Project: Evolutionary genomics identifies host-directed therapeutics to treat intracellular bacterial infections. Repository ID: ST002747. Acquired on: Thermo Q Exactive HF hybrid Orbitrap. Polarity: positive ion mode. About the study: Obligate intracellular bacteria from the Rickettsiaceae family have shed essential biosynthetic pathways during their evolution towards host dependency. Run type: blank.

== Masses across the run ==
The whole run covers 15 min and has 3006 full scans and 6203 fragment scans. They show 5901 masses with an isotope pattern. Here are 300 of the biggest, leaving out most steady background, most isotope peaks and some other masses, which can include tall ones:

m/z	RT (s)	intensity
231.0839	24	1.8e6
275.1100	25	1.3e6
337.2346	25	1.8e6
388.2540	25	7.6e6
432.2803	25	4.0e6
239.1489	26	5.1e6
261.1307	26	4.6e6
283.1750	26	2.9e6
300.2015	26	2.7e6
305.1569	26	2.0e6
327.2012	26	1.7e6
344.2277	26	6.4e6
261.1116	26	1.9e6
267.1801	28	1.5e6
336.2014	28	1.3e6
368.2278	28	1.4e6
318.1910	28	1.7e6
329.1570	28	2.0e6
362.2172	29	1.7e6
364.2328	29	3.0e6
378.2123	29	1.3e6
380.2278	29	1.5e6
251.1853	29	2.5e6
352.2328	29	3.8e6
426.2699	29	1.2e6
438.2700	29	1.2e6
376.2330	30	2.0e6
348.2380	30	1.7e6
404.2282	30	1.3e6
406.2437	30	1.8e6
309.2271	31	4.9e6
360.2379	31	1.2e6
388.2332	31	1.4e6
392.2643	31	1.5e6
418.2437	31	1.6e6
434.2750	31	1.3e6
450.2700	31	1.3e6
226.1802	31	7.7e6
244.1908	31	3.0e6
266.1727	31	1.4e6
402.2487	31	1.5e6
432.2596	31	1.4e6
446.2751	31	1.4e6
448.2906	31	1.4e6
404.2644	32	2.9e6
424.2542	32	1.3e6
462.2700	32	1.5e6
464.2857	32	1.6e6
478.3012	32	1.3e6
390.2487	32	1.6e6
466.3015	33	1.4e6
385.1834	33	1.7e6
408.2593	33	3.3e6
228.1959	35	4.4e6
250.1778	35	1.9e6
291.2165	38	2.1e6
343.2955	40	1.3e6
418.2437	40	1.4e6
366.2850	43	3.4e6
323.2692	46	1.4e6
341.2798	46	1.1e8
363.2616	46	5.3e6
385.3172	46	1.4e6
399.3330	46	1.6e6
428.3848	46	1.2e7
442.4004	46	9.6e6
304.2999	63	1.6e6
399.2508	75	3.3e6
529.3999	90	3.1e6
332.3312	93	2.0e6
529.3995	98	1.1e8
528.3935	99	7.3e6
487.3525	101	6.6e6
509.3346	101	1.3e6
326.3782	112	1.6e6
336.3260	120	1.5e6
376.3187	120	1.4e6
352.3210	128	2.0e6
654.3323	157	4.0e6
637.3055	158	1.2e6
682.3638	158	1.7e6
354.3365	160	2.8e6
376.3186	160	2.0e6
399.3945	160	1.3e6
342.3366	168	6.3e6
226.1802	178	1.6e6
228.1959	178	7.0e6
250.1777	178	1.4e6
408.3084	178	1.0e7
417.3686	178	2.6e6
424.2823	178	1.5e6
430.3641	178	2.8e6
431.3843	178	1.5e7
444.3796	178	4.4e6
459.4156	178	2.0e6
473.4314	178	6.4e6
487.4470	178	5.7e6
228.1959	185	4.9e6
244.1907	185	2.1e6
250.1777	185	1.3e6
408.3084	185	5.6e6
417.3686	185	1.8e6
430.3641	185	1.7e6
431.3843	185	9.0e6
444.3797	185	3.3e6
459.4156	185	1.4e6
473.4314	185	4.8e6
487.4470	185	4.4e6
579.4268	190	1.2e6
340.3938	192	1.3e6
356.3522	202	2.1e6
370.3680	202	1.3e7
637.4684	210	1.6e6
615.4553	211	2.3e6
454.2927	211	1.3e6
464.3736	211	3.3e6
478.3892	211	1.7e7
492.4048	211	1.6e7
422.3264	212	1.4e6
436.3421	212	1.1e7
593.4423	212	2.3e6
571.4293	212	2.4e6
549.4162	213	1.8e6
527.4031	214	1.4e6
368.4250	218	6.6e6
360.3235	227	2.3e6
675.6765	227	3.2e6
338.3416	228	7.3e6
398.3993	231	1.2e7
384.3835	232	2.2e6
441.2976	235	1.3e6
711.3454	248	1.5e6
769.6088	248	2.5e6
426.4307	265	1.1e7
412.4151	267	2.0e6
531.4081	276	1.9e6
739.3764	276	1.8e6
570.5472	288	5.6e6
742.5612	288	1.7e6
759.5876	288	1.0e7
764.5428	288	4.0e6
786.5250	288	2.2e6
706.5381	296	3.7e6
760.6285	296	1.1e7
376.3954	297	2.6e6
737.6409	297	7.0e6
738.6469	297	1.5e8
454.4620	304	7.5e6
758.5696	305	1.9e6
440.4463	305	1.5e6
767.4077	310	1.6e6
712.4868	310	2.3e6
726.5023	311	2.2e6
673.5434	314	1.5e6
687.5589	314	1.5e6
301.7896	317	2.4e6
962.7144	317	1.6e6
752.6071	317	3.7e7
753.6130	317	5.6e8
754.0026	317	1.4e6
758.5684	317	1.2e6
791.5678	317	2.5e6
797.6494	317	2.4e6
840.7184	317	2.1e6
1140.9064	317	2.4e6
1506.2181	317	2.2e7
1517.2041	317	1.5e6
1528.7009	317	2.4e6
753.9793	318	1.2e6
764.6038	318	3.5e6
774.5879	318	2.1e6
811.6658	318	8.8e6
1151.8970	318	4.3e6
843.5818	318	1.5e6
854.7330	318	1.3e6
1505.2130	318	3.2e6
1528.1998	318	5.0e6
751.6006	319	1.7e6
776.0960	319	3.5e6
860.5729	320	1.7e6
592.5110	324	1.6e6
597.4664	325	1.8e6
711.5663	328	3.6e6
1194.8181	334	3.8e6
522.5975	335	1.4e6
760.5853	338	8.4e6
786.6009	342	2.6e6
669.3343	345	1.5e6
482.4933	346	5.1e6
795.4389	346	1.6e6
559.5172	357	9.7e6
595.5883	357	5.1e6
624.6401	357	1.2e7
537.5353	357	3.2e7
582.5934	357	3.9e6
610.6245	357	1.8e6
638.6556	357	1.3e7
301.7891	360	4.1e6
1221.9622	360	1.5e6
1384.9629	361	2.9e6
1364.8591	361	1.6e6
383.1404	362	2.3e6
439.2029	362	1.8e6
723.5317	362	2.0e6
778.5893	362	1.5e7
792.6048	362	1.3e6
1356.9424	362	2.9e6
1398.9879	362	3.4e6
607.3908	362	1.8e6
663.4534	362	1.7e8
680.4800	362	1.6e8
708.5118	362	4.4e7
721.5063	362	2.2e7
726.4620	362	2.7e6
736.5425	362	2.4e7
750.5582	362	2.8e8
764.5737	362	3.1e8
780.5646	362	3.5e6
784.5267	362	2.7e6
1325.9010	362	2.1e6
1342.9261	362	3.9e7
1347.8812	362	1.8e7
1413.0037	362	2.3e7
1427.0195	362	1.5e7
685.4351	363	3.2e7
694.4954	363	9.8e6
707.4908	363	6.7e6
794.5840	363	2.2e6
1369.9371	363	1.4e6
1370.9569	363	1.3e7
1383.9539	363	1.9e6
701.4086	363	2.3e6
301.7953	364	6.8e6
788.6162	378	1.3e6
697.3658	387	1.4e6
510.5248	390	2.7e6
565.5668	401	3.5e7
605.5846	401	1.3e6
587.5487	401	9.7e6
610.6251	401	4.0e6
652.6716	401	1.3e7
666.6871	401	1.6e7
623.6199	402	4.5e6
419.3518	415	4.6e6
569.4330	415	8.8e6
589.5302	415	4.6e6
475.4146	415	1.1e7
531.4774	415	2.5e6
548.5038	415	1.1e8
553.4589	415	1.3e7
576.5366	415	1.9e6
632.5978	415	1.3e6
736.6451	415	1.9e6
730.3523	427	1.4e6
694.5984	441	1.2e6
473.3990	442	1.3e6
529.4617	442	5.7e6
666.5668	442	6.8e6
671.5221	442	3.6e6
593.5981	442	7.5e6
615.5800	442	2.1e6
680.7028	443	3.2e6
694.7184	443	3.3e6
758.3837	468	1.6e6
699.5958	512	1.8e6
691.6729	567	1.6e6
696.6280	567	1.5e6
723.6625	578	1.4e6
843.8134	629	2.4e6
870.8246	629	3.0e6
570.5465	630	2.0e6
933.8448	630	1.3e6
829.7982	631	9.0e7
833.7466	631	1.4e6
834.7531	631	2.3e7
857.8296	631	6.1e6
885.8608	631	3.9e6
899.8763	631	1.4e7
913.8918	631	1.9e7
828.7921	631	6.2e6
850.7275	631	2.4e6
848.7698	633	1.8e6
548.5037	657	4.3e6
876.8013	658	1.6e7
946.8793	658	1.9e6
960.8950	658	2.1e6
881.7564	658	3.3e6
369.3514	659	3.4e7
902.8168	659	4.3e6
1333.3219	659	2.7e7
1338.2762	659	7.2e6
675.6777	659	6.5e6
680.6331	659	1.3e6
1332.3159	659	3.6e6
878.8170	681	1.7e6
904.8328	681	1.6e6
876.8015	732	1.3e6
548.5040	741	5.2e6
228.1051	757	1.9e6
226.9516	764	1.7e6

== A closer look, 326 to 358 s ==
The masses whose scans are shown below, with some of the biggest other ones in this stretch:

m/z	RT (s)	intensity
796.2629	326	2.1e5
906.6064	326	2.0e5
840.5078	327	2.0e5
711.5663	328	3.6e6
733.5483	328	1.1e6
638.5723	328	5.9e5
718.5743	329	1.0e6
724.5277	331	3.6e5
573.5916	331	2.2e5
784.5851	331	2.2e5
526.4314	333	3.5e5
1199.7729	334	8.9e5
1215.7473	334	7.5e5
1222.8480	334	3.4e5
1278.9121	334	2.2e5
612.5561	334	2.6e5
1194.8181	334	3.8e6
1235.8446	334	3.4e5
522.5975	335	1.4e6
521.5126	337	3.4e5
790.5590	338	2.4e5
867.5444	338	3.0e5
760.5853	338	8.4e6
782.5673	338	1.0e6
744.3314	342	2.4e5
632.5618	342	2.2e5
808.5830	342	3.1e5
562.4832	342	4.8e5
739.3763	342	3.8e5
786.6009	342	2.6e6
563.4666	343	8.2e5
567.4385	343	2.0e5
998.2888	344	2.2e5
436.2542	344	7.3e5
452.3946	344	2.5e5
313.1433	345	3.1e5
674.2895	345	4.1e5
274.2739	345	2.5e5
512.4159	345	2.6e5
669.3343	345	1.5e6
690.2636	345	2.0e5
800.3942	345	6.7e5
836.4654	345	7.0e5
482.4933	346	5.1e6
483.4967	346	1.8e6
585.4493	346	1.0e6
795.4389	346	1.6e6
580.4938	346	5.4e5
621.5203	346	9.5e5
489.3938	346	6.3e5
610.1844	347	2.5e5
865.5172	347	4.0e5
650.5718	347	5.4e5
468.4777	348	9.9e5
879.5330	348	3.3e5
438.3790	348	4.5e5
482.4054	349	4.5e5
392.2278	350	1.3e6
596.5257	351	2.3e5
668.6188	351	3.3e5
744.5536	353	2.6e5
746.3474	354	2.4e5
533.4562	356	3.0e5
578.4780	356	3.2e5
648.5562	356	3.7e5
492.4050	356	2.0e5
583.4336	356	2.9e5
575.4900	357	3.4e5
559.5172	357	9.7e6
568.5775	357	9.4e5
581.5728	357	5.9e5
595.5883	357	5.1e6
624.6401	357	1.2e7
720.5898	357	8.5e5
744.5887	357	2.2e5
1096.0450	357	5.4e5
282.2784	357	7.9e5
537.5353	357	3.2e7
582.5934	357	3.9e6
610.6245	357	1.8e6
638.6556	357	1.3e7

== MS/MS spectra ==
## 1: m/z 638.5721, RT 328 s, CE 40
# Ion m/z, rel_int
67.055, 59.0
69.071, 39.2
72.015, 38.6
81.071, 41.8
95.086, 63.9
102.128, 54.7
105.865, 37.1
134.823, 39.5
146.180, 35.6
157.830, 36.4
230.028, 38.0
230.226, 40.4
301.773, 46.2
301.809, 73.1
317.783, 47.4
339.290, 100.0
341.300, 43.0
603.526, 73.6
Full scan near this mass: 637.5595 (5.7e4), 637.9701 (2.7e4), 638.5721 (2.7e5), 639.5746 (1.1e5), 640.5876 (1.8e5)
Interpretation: Tentative composition C39H76NO5+.

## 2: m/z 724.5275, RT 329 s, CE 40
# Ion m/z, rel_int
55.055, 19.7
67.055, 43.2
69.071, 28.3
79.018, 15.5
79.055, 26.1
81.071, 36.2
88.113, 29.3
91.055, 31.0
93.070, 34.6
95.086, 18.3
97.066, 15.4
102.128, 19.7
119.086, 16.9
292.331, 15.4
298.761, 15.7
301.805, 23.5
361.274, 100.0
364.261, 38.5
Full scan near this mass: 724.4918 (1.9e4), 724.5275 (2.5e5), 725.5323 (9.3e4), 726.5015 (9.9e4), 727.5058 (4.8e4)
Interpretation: Tentative composition C41H75NO7P+. (p = 0.83). Likely class: Glycerophospholipids.
Peak formulas, by exact mass:
- 119.086 C9H11+
- 102.128 C6H16N+
- 97.066 C6H9O+
- 95.086 C7H11+
- 93.070 C7H9+
- 91.055 C7H7+
- 88.113 C5H14N+
- 81.071 C6H9+
- 79.055 C6H7+
- 79.018 C5H3O+
- 69.071 C5H9+
- 67.055 C5H7+
- 55.055 C4H7+

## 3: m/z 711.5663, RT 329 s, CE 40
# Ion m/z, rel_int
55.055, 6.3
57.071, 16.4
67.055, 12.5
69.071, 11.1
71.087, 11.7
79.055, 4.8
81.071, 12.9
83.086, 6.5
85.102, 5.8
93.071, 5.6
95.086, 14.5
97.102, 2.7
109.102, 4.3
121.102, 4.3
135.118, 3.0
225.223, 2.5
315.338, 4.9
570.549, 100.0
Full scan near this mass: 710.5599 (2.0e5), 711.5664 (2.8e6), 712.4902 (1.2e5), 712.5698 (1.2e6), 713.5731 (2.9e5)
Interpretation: Fragments with one fitting formula: 95.086 C7H11+, 93.071 C7H9+, 85.102 C6H13+, 83.086 C6H11+, 81.071 C6H9+, 69.071 C5H9+. Formula candidates: C44H75N2O5+ 0.19. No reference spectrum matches.

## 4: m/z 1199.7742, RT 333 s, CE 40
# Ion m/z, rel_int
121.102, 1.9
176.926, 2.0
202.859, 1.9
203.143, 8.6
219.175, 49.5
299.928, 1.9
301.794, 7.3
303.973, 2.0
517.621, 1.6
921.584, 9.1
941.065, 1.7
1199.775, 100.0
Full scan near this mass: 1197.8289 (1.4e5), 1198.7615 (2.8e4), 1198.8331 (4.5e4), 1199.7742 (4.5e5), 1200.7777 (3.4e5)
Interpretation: Antioxidant 1010, CC(C)(C)c1cc(CCC(=O)OCC(COC(=O)CCc2cc(C(C)(C)C)c(O)c(C(C)(C)C)c2)(COC(=O)CCc2cc(C(C)(C)C)c(O)c(C(C)(C)C)c2)COC(=O)CCc2cc(C(C)(C)C)c(O)c(C(C)(C)C)c2)cc(C(C)(C)C)c1O; C73H108O12, [M+Na]+. No standard was run. (p = 0.91).
Peak formulas, by exact mass:
- 1199.775 C73H108NaO12+ (precursor)
- 219.175 C15H23O+ (piece *Cc1cc(C(C)(C)C)c(O)c(C(C)(C)C)c1)
- 203.143 C14H19O+
Candidates for C73H108O12 [M+Na]+, with the chance of each:
- Antioxidant 1010, CC(C)(C)c1cc(CCC(=O)OCC(COC(=O)CCc2cc(C(C)(C)C)c(O)c(C(C)(C)C)c2)(COC(=O)CCc2cc(C(C)(C)C)c(O)c(C(C)(C)C)c2)COC(=O)CCc2cc(C(C)(C)C)c(O)c(C(C)(C)C)c2)cc(C(C)(C)C)c1O (91%)
- something else (9%)

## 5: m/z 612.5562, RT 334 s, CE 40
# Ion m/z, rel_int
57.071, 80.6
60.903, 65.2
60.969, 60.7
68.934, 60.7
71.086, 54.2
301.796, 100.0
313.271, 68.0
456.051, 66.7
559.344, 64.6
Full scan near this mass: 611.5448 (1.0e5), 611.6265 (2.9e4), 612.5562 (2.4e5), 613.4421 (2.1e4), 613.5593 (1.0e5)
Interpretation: Tentative composition C37H74NO5+. This scan alone may not settle the call. Much of the strong signal is not assigned to this ion.

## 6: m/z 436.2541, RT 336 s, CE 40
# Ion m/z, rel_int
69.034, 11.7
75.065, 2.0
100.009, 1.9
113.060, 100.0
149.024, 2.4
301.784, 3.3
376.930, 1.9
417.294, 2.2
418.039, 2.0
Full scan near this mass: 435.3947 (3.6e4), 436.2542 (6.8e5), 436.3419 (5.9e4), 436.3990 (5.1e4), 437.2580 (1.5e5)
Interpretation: Likely formula C20H34O9 ([M+NH4]+, ion C20H38NO9+). (p = 0.87). Likely class: Carboxylic acids and derivatives.
Peak formulas, by exact mass:
- 113.060 C6H9O2+
- 69.034 C4H5O+
Candidates for C20H34O9 [M+NH4]+, with the chance of each:
- C=C(C)C(=O)OCCOCCOCCOCCOCCOCCOC(=O)C(=C)C (57%)
- something else (43%)

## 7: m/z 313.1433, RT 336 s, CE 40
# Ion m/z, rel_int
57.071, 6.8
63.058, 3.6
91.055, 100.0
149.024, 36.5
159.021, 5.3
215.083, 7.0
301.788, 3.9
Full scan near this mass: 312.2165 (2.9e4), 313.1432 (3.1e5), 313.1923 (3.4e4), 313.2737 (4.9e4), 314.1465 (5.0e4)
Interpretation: Likely Benzyl butyl phthalate, CCCCOC(=O)c1ccccc1C(=O)OCc1ccccc1 or a close isomer (C19H20O4, [M+H]+). (p = 0.82). Likely class: Benzene and substituted derivatives.
Peak formulas, by exact mass:
- 149.024 C8H5O3+ (C11H16O lost)
- 91.055 C7H7+
- 57.071 C4H9+

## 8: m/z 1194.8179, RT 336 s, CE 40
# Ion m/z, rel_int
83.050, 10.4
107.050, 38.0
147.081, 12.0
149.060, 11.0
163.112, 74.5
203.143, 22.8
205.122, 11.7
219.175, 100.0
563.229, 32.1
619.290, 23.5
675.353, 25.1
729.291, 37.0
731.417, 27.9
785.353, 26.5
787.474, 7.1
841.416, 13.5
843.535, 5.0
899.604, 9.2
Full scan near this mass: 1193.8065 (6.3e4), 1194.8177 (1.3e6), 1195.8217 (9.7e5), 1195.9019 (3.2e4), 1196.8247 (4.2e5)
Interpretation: Appears at about the same time as scan 4, and together they fit one molecule, C73H108O12, as [M+Na]+ there and [M+NH4]+ here. So this ion is probably C73H112NO12+.

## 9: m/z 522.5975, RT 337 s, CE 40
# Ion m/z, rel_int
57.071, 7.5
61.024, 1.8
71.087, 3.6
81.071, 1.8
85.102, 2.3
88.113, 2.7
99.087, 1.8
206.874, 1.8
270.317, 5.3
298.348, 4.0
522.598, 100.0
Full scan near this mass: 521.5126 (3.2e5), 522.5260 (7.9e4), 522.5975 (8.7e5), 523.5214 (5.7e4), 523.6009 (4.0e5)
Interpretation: Tentative composition C36H76N+. (p = 0.89).
Peak formulas, by exact mass:
- 522.598 C36H76N+ (precursor)
- 298.348 C20H44N+
- 270.317 C18H40N+
- 88.113 C5H14N+
- 85.102 C6H13+
- 71.087 C5H11+
- 57.071 C4H9+

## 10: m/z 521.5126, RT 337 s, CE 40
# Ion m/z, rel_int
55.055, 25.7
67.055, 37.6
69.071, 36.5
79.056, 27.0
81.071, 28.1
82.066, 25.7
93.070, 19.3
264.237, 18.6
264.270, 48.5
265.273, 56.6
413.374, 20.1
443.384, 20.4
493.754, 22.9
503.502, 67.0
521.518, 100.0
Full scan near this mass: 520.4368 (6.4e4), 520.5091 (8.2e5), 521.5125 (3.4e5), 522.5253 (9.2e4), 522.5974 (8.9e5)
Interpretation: The ion is C34H66NO2+. What was isolated is the M+1 isotope of that ion. (p = 0.97)

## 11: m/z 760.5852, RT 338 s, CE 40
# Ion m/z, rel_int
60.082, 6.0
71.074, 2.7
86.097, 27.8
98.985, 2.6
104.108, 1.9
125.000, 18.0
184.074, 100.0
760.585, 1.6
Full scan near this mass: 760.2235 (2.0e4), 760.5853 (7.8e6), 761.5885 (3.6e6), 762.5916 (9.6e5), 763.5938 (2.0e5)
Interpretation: Level 3: PC 34:1 | C42H82NO8P | [M+H]+. Only the total of carbons and double bonds is known.
Peak formulas, by exact mass:
- 760.585 C42H83NO8P+ (precursor)
- 184.074 C5H15NO4P+
- 125.000 C2H6O4P+
- 86.097 C5H12N+
- 60.082 C3H10N+

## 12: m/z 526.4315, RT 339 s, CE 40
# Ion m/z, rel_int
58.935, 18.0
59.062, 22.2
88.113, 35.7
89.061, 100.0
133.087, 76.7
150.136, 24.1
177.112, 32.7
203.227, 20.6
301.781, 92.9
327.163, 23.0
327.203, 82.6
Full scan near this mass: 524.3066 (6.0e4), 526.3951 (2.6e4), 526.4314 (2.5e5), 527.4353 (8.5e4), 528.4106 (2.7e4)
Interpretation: The ion is C27H60NO8+. (p = 0.97). Likely class: Organooxygen compounds. This scan alone may not settle the call.
Peak formulas, by exact mass:
- 327.203 C14H31O8+ (C13H29N lost)

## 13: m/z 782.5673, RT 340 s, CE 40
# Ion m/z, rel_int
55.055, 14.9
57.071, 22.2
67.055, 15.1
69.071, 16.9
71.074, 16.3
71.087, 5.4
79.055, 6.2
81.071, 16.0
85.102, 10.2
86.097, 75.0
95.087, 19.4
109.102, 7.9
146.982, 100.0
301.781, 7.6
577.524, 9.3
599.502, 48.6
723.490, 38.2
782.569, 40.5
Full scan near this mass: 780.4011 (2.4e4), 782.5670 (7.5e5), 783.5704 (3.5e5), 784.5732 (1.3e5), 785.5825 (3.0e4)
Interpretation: Appears at about the same time as scan 11, and the two masses fit one molecule, C42H82NO8P, as [M+H]+ there and [M+Na]+ here. The ion is then C42H82NNaO8P+.
Peak formulas, by exact mass:
- 782.569 C42H82NNaO8P+ (precursor)
- 577.524 C37H69O4+
- 146.982 C2H5NaO4P+
- 109.102 C8H13+
- 95.087 C7H11+
- 86.097 C5H12N+
- 85.102 C6H13+
- 81.071 C6H9+
- 79.055 C6H7+
- 71.087 C5H11+
- 69.071 C5H9+
- 67.055 C5H7+
- 57.071 C4H9+
- 55.055 C4H7+

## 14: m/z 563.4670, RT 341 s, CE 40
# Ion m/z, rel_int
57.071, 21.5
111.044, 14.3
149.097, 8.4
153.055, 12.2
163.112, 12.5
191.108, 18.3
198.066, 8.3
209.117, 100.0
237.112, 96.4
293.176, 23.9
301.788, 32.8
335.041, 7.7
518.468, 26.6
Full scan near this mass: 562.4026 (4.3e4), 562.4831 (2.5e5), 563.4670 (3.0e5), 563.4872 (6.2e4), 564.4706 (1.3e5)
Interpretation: Tentative composition C35H63O5+. The call may need more than this one scan.

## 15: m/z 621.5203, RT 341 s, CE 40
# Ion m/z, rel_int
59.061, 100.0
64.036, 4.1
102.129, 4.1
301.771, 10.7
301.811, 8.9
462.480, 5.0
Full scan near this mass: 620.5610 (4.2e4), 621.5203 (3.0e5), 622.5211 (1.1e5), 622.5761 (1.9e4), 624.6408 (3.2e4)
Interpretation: Tentative composition C37H69N2O5+. This ion alone may not settle the call. (p = 0.59).
Peak formulas, by exact mass:
- 102.129 C6H16N+
- 59.061 C2H7N2+

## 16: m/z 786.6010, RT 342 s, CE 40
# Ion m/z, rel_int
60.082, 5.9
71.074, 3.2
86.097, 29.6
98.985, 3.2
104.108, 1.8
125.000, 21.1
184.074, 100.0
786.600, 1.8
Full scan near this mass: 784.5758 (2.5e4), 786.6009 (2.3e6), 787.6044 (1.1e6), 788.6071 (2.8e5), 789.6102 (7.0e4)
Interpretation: Level 3: PC 36:2 | C44H84NO8P | [M+H]+.
Peak formulas, by exact mass:
- 786.600 C44H85NO8P+ (precursor)
- 184.074 C5H15NO4P+
- 125.000 C2H6O4P+
- 86.097 C5H12N+
- 60.082 C3H10N+

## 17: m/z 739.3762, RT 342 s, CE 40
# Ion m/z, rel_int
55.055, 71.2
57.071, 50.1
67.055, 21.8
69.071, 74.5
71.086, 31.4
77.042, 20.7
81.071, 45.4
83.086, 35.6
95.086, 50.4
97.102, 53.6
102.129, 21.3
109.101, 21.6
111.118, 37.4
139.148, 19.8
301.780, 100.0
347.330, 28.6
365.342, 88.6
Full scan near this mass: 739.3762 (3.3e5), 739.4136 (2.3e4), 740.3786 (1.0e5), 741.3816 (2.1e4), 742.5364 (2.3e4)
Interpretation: Fragments with one fitting formula: 111.118 C8H15+, 102.129 C6H16N+, 97.102 C7H13+, 95.086 C7H11+, 83.086 C6H11+, 71.086 C5H11+. No formula scored well. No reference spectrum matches.

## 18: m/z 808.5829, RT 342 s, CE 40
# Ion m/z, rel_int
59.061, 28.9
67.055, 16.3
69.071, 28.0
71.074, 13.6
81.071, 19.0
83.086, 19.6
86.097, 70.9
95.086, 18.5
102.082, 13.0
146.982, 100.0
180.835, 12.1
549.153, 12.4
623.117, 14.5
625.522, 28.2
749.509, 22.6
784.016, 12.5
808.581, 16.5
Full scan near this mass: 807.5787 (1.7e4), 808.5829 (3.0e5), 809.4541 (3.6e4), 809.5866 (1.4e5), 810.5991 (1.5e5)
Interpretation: Elutes with scan 16, and together they fit one molecule, C44H84NO8P, as [M+H]+ there and [M+Na]+ here. Lipid PC 36:2 (C44H84NO8P, [M+Na]+); chains and positions are not fixed. This ion alone may not settle the call. (p = 0.90).
Peak formulas, by exact mass:
- 808.581 C44H84NNaO8P+ (precursor)
- 146.982 C2H5NaO4P+
- 95.086 C7H11+
- 86.097 C5H12N+
- 83.086 C6H11+
- 81.071 C6H9+
- 69.071 C5H9+
- 67.055 C5H7+

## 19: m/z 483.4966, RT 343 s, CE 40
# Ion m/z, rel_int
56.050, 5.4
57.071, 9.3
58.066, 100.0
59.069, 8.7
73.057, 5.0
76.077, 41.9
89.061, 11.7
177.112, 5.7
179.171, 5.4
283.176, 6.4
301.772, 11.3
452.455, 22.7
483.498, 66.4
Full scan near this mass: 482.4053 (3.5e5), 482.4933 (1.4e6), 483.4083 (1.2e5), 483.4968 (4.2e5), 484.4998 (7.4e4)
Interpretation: Likely formula C31H63NO2 ([M+H]+, ion C31H64NO2+). What was isolated is the M+1 isotope of that ion. (p = 0.74)

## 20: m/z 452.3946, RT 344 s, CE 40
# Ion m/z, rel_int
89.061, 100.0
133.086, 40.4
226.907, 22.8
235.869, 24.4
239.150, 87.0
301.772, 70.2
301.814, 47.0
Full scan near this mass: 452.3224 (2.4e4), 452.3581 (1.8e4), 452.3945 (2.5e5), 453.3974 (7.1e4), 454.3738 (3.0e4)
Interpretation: Tentative composition C24H54NO6+. (p = 0.60).
Peak formulas, by exact mass:
- 239.150 C10H23O6+
Candidates for C24H50O6 [M+NH4]+, with the chance of each:
- CCCCCCCCCCCCCCOCCOCCOCCOCCOCCO (29%)
- something else (71%)

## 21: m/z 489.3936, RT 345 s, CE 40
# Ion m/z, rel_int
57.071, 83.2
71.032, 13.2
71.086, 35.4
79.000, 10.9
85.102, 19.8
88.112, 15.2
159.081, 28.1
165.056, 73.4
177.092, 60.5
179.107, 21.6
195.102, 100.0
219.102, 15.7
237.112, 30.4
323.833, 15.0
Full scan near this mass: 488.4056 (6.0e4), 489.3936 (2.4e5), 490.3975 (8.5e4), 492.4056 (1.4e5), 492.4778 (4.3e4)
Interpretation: The ion is C31H53O4+. (p = 0.95).
Peak formulas, by exact mass:
- 195.102 C11H15O3+
- 179.107 C11H15O2+
- 177.092 C11H13O2+
- 165.056 C9H9O3+
- 159.081 C11H11O+
- 85.102 C6H13+
- 71.086 C5H11+
- 57.071 C4H9+

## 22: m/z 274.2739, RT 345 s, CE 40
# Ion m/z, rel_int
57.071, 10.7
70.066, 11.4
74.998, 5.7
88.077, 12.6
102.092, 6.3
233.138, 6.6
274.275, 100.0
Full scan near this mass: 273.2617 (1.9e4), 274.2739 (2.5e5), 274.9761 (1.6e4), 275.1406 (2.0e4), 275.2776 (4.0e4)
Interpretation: The ion is C16H36NO2+. (p = 0.99).
Peak formulas, by exact mass:
- 274.275 C16H36NO2+ (precursor)
- 102.092 C5H12NO+ (C11H24O lost)
- 88.077 C4H10NO+ (C12H26O lost)
- 70.066 C4H8N+
- 57.071 C4H9+
Candidates, with the chance of each:
- Lauryldiethanolamine, CCCCCCCCCCCCN(CCO)CCO as [M+H]+ (16%)
- 2-[2-ethyldecyl(2-hydroxyethyl)amino]ethanol, CCCCCCCCC(CC)CN(CCO)CCO as [M+H]+ (5%)
- Palmitic acid, CCCCCCCCCCCCCCCC(=O)O as [M+NH4]+ (4%)
- something else (75%)

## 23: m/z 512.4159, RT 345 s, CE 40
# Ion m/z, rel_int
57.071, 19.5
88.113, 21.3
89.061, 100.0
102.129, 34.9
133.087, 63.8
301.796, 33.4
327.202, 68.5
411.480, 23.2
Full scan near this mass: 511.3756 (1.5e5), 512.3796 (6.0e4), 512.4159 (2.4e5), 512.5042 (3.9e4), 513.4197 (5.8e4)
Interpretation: The ion is C26H58NO8+. (p = 0.99). Likely class: Organooxygen compounds.
Peak formulas, by exact mass:
- 327.202 C14H31O8+ (C12H27N lost)
- 133.087 C6H13O3+
- 89.061 C4H9O2+
- 57.071 C4H9+

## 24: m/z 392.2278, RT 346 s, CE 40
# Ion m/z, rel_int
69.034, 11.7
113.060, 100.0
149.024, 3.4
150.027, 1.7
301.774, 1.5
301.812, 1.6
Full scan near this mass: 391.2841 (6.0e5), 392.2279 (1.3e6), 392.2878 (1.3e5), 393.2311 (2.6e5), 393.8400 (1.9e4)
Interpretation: [M+NH4]+ of C18H30O8; best candidate, uncertain: C=C(C)C(=O)OCCOCCOCCOCCOCCOC(=O)C(=C)C. (p = 0.67).
Peak formulas, by exact mass:
- 113.060 C6H9O2+
- 69.034 C4H5O+
Candidates for C18H30O8 [M+NH4]+, with the chance of each:
- C=C(C)C(=O)OCCOCCOCCOCCOCCOC(=O)C(=C)C (67%)
- something else (33%)

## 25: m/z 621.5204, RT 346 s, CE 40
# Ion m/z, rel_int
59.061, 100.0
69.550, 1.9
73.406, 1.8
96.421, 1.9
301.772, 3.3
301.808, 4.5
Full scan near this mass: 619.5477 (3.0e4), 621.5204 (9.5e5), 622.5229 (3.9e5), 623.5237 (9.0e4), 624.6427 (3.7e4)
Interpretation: Tentative composition C37H69N2O5+. This ion alone may not settle the call. (p = 0.57).
Peak formulas, by exact mass:
- 59.061 C2H7N2+

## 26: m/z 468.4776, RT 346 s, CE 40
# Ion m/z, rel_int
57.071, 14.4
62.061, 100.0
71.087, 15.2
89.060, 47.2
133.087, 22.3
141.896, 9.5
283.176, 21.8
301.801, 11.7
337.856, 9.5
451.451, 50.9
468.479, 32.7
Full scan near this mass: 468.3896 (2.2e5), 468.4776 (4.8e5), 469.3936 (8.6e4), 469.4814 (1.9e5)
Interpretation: [M+H]+ of C30H61NO2; a weak lead is NAE 28:0, CCCCCCCCCCCCCCCCCCCCCCCCCCCC(=O)NCCO or something close to it. (p = 0.50). Likely class: Organonitrogen compounds.
Peak formulas, by exact mass:
- 468.479 C30H62NO2+ (precursor)
- 71.087 C5H11+
- 62.061 C2H8NO+
- 57.071 C4H9+

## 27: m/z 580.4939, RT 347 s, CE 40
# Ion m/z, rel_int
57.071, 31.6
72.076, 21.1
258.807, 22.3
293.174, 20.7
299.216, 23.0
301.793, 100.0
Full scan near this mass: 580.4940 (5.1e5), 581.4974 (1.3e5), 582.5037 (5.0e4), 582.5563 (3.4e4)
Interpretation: Tentative composition C35H66NO5+. This scan alone may not settle the call. Much of the strong signal is not assigned to this ion.

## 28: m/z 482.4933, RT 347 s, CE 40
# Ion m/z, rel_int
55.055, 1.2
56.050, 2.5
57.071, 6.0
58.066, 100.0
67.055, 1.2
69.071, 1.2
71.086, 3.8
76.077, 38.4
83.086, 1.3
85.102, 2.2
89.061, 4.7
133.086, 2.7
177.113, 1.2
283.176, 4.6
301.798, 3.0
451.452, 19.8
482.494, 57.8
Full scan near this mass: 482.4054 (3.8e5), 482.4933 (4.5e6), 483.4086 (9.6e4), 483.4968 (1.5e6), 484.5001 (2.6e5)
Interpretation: Likely formula C31H63NO2 ([M+H]+, ion C31H64NO2+). (p = 0.80).
Peak formulas, by exact mass:
- 482.494 C31H64NO2+ (precursor)
- 76.077 C3H10NO+
- 58.066 C3H8N+
- 57.071 C4H9+

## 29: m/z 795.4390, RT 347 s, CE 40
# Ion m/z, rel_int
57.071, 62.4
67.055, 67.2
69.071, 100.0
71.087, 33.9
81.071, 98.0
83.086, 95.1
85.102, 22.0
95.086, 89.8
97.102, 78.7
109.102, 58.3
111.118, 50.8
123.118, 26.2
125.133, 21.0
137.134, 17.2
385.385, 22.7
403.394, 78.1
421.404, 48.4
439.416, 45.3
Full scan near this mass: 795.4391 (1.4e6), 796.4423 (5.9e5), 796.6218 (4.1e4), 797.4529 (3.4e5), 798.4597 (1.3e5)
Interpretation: Fragments with one fitting formula: 137.134 C10H17+, 125.133 C9H17+, 123.118 C9H15+, 111.118 C8H15+, 109.102 C8H13+, 97.102 C7H13+, 95.086 C7H11+, 85.102 C6H13+, 83.086 C6H11+, 81.071 C6H9+, 69.071 C5H9+, 67.055 C5H7+. No formula scored well. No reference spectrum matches.

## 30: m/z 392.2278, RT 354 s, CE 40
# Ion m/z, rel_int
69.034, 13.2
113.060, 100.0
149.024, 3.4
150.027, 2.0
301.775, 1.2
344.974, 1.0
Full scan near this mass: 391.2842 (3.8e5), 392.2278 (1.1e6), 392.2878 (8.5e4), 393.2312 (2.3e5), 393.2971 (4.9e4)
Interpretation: [M+NH4]+ of C18H30O8; best candidate, uncertain: C=C(C)C(=O)OCCOCCOCCOCCOCCOC(=O)C(=C)C. (p = 0.67).
Peak formulas, by exact mass:
- 113.060 C6H9O2+
- 69.034 C4H5O+
Candidates for C18H30O8 [M+NH4]+, with the chance of each:
- C=C(C)C(=O)OCCOCCOCCOCCOCCOC(=O)C(=C)C (67%)
- something else (33%)

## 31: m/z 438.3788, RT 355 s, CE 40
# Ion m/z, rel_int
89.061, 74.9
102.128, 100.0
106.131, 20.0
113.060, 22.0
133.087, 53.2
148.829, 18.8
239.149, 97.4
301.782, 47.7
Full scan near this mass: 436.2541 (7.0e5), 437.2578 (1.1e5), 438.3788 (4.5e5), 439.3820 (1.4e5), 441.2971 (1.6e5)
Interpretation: Tentative composition C23H52NO6+. (p = 0.75). Likely class: Organooxygen compounds.
Peak formulas, by exact mass:
- 113.060 C6H9O2+

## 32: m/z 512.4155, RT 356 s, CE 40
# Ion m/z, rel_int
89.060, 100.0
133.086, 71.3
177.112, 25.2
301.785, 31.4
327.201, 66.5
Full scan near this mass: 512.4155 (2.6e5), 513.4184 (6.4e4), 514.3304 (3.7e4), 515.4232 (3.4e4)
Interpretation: Tentative composition C26H58NO8+. The call may need more than this one scan. (p = 0.80).
Peak formulas, by exact mass:
- 133.086 C6H13O3+
- 89.060 C4H9O2+
Candidates for C26H54O8 [M+NH4]+, with the chance of each:
- Dodecylheptaglycol, CCCCCCCCCCCCOCCOCCOCCOCCOCCOCCOCCO (44%)
- something else (56%)

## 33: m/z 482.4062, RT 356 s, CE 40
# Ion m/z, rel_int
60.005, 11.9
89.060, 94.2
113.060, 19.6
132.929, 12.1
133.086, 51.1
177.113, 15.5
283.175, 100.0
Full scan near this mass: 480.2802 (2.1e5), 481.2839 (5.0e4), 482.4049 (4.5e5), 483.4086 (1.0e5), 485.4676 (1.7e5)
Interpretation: Likely formula C25H52O7 ([M+NH4]+, ion C25H56NO7+). (p = 0.91). Likely class: Organooxygen compounds.
Peak formulas, by exact mass:
- 113.060 C6H9O2+
Candidates for C25H52O7 [M+NH4]+, with the chance of each:
- CCCCCCCCCCCCCOCCOCCOCCOCCOCCOCCO (28%)
- CCCCCCCCCCCC(C)OCCOCCOCCOCCOCCOCCO (in silico) (6%)
- something else (66%)

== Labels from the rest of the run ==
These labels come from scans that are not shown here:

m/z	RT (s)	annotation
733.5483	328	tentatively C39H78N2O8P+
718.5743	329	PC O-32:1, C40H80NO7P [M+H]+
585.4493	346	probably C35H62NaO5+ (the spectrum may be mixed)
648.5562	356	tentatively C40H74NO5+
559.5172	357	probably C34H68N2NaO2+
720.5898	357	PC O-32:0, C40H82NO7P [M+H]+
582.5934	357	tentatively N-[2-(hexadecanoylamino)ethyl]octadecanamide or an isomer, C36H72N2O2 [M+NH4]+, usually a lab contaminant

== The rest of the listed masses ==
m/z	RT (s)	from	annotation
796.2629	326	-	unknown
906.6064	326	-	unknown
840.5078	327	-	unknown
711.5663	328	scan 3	unknown
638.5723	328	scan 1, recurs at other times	tentatively C39H76NO5+ (perhaps background, or a peak's tail)
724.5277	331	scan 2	tentatively C41H75NO7P+
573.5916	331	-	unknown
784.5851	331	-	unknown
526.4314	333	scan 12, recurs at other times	probably C27H60NO8+ (perhaps background, or a peak's tail)
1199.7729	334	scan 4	Antioxidant 1010, C73H108O12 [M+Na]+, usually a lab contaminant
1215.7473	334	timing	probably [M+K]+ of the molecule that gives 1199.7729 (Antioxidant 1010), usually a lab contaminant
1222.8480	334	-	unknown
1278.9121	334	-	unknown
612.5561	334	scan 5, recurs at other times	tentatively C37H74NO5+ (the spectrum may be mixed) (perhaps background, or a peak's tail)
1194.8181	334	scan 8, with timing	probably [M+NH4]+ of the molecule that gives 1199.7729 (Antioxidant 1010), usually a lab contaminant
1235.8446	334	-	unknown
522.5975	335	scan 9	tentatively C36H76N+
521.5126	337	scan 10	perhaps an isotope peak of C34H66NO2+
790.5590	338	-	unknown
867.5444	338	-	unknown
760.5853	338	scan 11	PC 34:1, C42H82NO8P [M+H]+
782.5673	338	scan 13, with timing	probably [M+Na]+ of the molecule that gives 760.5853 (PC 34:1)
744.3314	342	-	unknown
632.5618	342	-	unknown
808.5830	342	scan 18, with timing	probably [M+Na]+ of the molecule that gives 786.6009 (PC 36:2)
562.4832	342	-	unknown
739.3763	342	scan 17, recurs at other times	unknown (perhaps background, or a peak's tail)
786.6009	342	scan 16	PC 36:2, C44H84NO8P [M+H]+
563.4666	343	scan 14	tentatively C35H63O5+
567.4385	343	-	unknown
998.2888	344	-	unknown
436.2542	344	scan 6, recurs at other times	probably C20H34O9 [M+NH4]+ (perhaps background, or a peak's tail)
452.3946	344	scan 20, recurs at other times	tentatively C24H54NO6+ (perhaps background, or a peak's tail)
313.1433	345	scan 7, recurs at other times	likely Benzyl butyl phthalate or an isomer, C19H20O4 [M+H]+, usually a lab contaminant (perhaps background, or a peak's tail)
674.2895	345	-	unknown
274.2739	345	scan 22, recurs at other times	C16H36NO2+ (perhaps background, or a peak's tail)
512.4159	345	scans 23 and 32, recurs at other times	C26H58NO8+ (perhaps background, or a peak's tail)
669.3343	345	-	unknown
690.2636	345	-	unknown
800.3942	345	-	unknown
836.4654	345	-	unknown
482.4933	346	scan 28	probably C31H63NO2 [M+H]+
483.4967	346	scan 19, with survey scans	probably an isotope peak of 482.4933
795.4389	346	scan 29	unknown
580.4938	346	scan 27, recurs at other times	tentatively C35H66NO5+ (the spectrum may be mixed) (perhaps background, or a peak's tail)
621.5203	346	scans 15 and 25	tentatively C37H69N2O5+
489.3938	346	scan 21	C31H53O4+
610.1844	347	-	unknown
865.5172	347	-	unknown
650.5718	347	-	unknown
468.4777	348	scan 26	tentatively NAE 28:0 or an isomer, C30H61NO2 [M+H]+
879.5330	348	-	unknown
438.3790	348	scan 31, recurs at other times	tentatively C23H52NO6+ (perhaps background, or a peak's tail)
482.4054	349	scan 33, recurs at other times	probably C25H52O7 [M+NH4]+ (perhaps background, or a peak's tail)
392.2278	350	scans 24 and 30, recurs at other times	tentatively C=C(C)C(=O)OCCOCCOCCOCCOCCOC(=O)C(=C)C, C18H30O8 [M+NH4]+, usually a lab contaminant (perhaps background, or a peak's tail)
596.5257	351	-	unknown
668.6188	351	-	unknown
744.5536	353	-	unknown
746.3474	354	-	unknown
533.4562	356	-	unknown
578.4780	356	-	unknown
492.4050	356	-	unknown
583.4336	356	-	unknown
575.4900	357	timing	probably [M+K]+ of the molecule that gives 559.5172 (C34H68N2O2)
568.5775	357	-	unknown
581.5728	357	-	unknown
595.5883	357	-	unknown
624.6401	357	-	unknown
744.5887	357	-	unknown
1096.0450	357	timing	probably [2M+Na]+ of the molecule that gives 559.5172 (C34H68N2O2)
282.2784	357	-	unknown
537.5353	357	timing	probably [M+H]+ of the molecule that gives 559.5172 (C34H68N2O2)
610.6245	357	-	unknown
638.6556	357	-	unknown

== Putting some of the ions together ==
- At 334 s, 3 masses probably come from one molecule, Antioxidant 1010 (C73H108O12), usually a lab contaminant: 1199.7729 [M+Na]+, 1194.8181 [M+NH4]+ and 1215.7473 [M+K]+.
- At 338 s, 2 masses probably come from one molecule, PC 34:1 (C42H82NO8P): 760.5853 [M+H]+ and 782.5673 [M+Na]+.
- At 342 s, 2 masses probably come from one molecule, PC 36:2 (C44H84NO8P): 786.6009 [M+H]+ and 808.5830 [M+Na]+.
- At 357 s, 4 masses probably come from one molecule, C34H68N2O2: 559.5172 [M+Na]+, 537.5353 [M+H]+, 575.4900 [M+K]+ and 1096.0450 [2M+Na]+.